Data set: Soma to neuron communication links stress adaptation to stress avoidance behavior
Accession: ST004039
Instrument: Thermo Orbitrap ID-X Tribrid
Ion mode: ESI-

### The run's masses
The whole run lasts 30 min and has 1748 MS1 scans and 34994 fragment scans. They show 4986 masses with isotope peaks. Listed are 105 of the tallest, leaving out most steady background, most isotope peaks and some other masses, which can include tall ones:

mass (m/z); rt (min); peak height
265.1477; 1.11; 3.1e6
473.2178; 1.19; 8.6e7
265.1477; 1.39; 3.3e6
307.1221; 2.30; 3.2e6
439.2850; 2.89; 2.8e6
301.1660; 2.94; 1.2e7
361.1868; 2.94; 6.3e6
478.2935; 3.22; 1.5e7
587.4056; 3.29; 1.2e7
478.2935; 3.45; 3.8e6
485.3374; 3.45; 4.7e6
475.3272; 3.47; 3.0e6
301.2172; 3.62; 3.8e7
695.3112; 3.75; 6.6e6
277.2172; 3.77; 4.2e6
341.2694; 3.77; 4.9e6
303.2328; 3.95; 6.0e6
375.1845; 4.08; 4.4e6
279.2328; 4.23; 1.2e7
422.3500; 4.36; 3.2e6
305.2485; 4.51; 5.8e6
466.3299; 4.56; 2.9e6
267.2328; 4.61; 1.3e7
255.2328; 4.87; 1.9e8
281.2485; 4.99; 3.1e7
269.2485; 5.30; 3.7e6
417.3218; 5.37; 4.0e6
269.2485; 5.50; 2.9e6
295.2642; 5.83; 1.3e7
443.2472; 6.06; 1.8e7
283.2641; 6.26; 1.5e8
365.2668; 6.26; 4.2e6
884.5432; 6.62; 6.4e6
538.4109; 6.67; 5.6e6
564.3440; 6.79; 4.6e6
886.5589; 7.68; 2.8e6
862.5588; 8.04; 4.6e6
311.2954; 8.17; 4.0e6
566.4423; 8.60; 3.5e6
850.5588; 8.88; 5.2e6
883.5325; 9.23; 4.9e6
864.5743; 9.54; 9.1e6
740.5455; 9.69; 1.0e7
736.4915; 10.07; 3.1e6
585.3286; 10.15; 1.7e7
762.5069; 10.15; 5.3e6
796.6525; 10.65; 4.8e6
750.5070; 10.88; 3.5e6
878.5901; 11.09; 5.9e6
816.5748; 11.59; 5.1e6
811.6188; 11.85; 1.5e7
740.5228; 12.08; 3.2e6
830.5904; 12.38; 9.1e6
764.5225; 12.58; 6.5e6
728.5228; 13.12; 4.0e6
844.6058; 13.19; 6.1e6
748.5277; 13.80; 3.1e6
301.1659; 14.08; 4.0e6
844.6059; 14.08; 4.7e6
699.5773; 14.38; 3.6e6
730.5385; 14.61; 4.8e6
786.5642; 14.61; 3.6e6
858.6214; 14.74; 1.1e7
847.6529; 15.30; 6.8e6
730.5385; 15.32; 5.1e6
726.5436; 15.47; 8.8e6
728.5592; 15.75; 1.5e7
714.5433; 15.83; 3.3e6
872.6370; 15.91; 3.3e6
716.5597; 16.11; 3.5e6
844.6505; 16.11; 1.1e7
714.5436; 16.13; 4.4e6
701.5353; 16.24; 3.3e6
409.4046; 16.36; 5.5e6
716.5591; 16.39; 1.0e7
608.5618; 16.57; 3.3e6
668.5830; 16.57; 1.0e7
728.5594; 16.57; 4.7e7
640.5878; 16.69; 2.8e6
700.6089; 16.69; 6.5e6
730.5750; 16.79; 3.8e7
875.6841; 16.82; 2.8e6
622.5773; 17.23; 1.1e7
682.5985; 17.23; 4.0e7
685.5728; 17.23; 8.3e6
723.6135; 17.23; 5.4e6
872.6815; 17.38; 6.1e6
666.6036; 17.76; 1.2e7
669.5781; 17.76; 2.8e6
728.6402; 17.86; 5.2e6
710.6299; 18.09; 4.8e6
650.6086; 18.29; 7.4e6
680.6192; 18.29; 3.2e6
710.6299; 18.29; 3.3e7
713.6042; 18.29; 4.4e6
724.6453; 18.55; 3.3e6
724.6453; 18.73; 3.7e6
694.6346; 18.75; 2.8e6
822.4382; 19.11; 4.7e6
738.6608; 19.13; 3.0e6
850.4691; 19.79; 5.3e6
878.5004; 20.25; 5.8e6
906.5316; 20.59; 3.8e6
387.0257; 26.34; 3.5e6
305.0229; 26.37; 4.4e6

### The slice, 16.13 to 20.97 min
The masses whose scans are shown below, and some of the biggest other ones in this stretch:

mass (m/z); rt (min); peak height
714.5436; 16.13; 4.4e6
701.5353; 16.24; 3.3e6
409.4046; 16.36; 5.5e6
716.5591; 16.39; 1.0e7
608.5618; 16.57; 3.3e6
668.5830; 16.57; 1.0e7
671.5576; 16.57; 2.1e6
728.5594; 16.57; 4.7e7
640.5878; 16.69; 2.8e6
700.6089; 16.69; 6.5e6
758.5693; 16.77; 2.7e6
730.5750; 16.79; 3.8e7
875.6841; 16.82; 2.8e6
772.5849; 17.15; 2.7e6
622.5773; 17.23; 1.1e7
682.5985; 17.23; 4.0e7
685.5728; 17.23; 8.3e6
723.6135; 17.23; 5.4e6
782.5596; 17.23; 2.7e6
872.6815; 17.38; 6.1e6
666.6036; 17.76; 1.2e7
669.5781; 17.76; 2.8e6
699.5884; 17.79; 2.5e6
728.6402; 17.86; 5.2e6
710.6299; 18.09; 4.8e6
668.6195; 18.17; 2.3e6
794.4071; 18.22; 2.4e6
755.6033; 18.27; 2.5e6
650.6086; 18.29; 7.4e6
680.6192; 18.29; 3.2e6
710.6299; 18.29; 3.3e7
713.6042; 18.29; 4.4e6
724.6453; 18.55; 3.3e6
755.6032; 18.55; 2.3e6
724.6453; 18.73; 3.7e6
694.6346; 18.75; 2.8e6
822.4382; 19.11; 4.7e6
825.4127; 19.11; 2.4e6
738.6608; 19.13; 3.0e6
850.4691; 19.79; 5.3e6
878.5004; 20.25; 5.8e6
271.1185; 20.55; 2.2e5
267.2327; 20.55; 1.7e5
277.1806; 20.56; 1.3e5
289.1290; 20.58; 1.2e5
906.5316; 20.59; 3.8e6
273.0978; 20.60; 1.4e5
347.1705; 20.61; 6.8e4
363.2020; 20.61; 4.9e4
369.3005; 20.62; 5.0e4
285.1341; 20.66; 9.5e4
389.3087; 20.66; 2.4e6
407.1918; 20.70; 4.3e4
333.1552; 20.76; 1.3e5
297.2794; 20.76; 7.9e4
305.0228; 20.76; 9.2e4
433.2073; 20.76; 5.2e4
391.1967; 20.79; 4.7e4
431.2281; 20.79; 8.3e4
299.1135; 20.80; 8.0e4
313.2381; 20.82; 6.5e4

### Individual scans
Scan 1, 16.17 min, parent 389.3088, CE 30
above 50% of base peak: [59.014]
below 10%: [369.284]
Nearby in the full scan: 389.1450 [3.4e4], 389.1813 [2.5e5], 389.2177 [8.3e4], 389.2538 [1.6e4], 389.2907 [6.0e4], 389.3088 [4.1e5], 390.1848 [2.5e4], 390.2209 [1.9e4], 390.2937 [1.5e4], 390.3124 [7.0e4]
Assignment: Formula candidates: C22H45O3S- 0.27. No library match. The spectrum may be mixed.

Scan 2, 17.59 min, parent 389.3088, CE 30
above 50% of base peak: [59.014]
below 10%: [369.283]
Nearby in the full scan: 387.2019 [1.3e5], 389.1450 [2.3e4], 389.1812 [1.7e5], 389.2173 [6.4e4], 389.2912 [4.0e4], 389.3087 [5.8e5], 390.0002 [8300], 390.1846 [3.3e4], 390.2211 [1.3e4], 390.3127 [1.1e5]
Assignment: Ion C22H45O3S-; neutral C22H46O3S, RDBE 0; structure open.
Peaks: 59.014: C2H3O2-

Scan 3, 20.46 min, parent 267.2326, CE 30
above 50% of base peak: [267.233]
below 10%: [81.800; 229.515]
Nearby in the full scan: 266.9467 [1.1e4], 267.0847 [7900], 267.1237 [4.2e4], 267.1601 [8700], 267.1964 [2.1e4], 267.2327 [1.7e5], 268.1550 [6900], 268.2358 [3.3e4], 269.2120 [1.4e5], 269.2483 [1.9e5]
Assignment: Ion formula probably C17H31O2-. This ion alone may not settle the call.

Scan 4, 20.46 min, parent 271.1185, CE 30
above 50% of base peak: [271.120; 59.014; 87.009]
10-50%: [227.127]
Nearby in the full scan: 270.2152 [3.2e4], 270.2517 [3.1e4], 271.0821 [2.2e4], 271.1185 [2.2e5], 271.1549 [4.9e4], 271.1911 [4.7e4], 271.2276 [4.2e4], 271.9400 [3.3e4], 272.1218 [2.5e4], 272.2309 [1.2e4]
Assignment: Composition C13H19O6-; not identified further. (p = 0.99).
Peaks: 271.120: C13H19O6- (precursor) | 87.009: C3H3O3- | 59.014: C2H3O2-

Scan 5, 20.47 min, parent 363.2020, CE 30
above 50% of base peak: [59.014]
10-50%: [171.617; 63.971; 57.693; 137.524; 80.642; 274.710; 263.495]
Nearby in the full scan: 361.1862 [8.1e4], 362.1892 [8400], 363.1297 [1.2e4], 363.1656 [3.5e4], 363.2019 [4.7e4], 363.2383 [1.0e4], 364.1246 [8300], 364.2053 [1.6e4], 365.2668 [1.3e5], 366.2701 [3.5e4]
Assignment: Ion formula probably C17H31O8-. Some main peaks are unassigned, so the spectrum may be mixed. The spectrum may be mixed.

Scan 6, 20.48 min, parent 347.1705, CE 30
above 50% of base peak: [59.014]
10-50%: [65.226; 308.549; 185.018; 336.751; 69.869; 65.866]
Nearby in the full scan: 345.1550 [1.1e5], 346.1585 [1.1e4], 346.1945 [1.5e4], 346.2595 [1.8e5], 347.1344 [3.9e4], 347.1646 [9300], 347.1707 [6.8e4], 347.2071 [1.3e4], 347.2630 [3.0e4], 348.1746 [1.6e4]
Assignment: Composition C16H27O8-; not identified further. Some main peaks are unassigned, so the spectrum may be mixed. The spectrum may be mixed.

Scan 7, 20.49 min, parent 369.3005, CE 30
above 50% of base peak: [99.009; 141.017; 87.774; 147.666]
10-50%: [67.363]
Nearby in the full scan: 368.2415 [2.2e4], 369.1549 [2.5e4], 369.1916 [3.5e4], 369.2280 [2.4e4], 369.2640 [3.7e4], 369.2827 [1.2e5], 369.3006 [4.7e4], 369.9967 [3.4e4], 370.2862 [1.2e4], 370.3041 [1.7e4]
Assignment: Composition C22H41O4-; not identified further. This scan alone may not settle the call. The spectrum may be mixed.

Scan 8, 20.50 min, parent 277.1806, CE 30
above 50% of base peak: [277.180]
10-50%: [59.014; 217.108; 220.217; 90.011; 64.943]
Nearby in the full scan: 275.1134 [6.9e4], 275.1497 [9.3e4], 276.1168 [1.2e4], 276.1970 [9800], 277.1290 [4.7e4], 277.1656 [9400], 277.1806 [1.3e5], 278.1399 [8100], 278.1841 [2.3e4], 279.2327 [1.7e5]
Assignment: Composition C17H25O3-; not identified further. (p = 0.93).
Peaks: 277.180: C17H25O3- (precursor) | 59.014: C2H3O2-

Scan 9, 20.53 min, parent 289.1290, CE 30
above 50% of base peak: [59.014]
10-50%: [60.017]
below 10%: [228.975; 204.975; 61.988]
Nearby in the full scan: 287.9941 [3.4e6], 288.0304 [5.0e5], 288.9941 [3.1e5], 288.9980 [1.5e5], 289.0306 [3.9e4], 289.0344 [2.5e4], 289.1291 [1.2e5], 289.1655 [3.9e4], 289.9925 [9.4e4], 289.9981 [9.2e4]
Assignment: Composition C13H21O7-; not identified further. This ion alone may not settle the call. (p = 0.92).
Peaks: 59.014: C2H3O2-

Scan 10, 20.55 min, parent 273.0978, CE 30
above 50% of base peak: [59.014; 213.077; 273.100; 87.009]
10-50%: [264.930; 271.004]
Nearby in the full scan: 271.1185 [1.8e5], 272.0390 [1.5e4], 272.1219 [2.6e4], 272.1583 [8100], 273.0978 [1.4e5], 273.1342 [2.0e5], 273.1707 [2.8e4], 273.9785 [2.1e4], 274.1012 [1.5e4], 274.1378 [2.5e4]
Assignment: Composition C12H17O7-; not identified further. (p = 0.97).
Peaks: 273.100: C12H17O7- (precursor) | 213.077: C10H13O5- | 87.009: C3H3O3- | 59.014: C2H3O2-

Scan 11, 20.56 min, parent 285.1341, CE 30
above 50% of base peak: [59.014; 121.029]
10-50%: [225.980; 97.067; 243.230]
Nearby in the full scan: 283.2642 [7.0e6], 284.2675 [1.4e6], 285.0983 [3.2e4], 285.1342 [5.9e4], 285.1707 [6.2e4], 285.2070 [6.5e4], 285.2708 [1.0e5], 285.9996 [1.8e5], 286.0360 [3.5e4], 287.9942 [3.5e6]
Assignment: Composition C14H21O6-; not identified further. (p = 0.94).
Peaks: 121.029: C7H5O2- | 97.067: C6H9O- | 59.014: C2H3O2-

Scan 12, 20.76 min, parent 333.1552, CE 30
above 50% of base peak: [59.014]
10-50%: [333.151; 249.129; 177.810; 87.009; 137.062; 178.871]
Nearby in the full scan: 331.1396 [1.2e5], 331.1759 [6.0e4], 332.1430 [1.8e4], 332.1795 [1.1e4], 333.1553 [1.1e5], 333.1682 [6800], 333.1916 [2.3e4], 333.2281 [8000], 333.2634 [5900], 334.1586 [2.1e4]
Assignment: Ion formula probably C15H25O8-. (p = 0.51).
Peaks: 87.009: C3H3O3- | 59.014: C2H3O2-

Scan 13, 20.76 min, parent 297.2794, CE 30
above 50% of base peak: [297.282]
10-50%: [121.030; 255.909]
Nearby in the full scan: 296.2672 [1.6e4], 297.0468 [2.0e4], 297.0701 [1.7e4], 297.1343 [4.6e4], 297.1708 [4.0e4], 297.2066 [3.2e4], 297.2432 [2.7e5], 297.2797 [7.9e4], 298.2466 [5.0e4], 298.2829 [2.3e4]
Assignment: Composition C19H37O2-; not identified further. This scan alone may not settle the call. The spectrum may be mixed.

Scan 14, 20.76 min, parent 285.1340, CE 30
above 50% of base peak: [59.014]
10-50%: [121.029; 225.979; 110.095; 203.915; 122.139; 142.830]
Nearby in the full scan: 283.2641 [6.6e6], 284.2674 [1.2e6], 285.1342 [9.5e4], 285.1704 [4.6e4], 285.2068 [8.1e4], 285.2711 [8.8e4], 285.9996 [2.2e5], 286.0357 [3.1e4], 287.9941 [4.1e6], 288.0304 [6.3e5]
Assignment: Ion formula probably C14H21O6-. (p = 0.65) The spectrum may be mixed.
Peaks: 121.029: C7H5O2- | 59.014: C2H3O2-

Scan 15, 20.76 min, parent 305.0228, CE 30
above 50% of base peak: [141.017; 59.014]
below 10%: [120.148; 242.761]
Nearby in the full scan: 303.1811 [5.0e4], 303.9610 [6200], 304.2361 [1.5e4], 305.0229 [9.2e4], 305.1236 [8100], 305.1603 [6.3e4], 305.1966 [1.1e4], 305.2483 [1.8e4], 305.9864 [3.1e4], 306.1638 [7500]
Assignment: Likely salt cluster ion: C8H12O8Na3-. (p = 0.96) The spectrum may be mixed.

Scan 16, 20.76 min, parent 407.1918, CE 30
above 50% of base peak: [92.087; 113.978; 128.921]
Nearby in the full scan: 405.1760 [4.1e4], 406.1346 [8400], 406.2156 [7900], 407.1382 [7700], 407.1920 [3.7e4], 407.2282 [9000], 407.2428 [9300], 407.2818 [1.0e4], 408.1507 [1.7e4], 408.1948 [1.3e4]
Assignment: Ion formula probably C18H31O10-. This ion alone may not settle the call. Some main peaks are unassigned, so the spectrum may be mixed.

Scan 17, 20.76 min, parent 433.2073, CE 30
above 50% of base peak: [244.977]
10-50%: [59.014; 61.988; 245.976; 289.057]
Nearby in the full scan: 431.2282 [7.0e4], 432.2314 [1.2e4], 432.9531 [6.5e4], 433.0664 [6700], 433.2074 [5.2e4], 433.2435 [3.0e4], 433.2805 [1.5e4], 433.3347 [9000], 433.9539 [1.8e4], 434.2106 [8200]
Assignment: Ion formula probably C20H33O10-. This scan alone may not settle the call. Some main peaks are unassigned, so the spectrum may be mixed. The spectrum may be mixed.

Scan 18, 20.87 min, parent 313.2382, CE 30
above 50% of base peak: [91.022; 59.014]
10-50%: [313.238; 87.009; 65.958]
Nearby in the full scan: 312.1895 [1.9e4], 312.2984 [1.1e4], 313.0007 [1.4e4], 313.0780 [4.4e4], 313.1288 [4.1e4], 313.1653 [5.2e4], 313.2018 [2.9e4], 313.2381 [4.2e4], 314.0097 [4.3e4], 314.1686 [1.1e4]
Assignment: Ion formula probably C18H33O4-. The spectrum may be mixed.

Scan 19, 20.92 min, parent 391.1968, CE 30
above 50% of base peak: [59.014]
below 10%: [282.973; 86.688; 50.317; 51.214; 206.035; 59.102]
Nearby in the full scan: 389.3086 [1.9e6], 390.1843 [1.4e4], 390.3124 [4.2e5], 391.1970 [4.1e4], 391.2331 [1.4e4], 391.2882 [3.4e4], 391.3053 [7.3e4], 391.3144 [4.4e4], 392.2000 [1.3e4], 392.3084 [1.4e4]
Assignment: Ion formula probably C18H31O9-. (p = 0.72) The spectrum may be mixed.
Peaks: 59.014: C2H3O2-

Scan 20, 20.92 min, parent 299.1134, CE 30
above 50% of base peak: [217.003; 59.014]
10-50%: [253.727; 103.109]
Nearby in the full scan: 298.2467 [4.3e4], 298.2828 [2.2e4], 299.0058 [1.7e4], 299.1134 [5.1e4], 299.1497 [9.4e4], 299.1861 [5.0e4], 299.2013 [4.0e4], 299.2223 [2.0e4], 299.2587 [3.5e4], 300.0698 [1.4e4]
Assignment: Ion formula probably C14H19O7-. This scan alone may not settle the call. The spectrum may be mixed.

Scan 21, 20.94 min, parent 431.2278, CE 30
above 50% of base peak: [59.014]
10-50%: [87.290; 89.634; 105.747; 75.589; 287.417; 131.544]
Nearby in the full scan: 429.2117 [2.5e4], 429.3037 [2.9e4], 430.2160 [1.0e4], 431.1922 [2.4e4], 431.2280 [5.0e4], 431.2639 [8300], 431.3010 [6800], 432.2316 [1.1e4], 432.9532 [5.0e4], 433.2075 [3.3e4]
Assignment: Ion formula probably C21H35O9-. This ion alone may not settle the call. Some main peaks are unassigned, so the spectrum may be mixed.

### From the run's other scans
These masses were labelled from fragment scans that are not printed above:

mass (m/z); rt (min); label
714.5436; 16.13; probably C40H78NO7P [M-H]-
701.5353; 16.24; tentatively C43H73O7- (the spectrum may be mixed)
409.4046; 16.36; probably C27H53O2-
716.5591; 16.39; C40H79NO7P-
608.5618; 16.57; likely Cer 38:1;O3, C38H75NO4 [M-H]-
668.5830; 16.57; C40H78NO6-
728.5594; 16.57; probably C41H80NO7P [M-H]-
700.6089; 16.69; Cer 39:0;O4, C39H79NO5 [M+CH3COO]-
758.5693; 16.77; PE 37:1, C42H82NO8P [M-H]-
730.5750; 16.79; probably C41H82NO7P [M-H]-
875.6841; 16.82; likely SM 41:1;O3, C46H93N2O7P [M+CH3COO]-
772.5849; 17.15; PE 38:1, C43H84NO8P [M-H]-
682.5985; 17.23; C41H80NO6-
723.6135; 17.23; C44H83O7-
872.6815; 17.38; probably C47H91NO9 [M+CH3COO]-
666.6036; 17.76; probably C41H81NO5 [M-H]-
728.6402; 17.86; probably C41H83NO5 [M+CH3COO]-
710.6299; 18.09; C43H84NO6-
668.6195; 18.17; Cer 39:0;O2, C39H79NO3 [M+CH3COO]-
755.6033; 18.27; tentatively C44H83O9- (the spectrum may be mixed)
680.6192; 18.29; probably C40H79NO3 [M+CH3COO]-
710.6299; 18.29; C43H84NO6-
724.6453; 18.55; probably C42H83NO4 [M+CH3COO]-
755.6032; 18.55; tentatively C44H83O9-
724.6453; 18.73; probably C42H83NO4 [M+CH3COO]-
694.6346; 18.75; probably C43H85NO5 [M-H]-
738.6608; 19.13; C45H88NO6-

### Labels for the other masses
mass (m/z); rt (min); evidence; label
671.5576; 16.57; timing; probably [M+NO3]- of the molecule that gives 608.5618 (likely Cer 38:1;O3)
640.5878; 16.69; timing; probably [M-H]- of the molecule that gives 700.6089 (Cer 39:0;O4)
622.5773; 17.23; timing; probably [M-H]- of the molecule that gives 682.5985 (C39H77NO4)
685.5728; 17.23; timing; probably [M+NO3]- of the molecule that gives 682.5985 (C39H77NO4)
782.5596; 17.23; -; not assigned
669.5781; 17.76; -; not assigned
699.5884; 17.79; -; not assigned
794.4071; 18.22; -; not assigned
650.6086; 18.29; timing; probably [M-H]- of the molecule that gives 710.6299 (C41H81NO4)
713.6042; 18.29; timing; probably [M+NO3]- of the molecule that gives 710.6299 (C41H81NO4)
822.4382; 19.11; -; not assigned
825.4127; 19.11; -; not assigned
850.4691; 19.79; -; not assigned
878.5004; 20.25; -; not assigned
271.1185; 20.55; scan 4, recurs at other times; C13H19O6- (perhaps background, or a peak's tail)
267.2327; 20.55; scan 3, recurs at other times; tentatively C17H31O2- (perhaps background, or a peak's tail)
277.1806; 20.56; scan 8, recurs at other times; C17H25O3- (perhaps background, or a peak's tail)
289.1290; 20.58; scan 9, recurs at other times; probably C13H21O7- (perhaps background, or a peak's tail)
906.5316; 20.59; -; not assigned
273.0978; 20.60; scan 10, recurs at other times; C12H17O7- (perhaps background, or a peak's tail)
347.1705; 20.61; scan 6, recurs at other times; probably C16H27O8- (the spectrum may be mixed) (perhaps background, or a peak's tail)
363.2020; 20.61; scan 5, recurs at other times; tentatively C17H31O8- (the spectrum may be mixed) (perhaps background, or a peak's tail)
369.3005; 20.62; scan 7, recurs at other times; probably C22H41O4- (the spectrum may be mixed) (perhaps background, or a peak's tail)
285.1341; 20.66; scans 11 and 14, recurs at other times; C14H21O6- (perhaps background, or a peak's tail)
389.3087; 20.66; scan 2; C22H45O3S-
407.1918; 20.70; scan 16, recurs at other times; tentatively C18H31O10- (the spectrum may be mixed) (perhaps background, or a peak's tail)
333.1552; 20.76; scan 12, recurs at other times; tentatively C15H25O8- (perhaps background, or a peak's tail)
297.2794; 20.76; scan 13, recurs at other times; probably C19H37O2- (the spectrum may be mixed) (perhaps background, or a peak's tail)
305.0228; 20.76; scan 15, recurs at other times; probably a salt cluster ion (perhaps background, or a peak's tail)
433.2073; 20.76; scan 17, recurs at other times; tentatively C20H33O10- (the spectrum may be mixed) (perhaps background, or a peak's tail)
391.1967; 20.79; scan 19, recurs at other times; tentatively C18H31O9- (the spectrum may be mixed) (perhaps background, or a peak's tail)
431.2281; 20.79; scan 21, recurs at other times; tentatively C21H35O9- (the spectrum may be mixed) (perhaps background, or a peak's tail)
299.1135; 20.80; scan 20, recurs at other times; tentatively C14H19O7- (the spectrum may be mixed) (perhaps background, or a peak's tail)
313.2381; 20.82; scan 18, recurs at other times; tentatively C18H33O4- (the spectrum may be mixed) (perhaps background, or a peak's tail)

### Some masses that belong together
- At 16.57 min, 2 masses probably come from one molecule, likely Cer 38:1;O3 (C38H75NO4): 608.5618 [M-H]- and 671.5576 [M+NO3]-.
- At 16.69 min, 2 masses probably come from one molecule, Cer 39:0;O4 (C39H79NO5): 700.6089 [M+CH3COO]- and 640.5878 [M-H]-.
- At 17.23 min, 3 masses probably come from one molecule, C39H77NO4: 682.5985 [M+CH3COO]-, 622.5773 [M-H]- and 685.5728 [M+NO3]-.
- At 18.29 min, 3 masses probably come from one molecule, C41H81NO4: 710.6299 [M+CH3COO]-, 650.6086 [M-H]- and 713.6042 [M+NO3]-.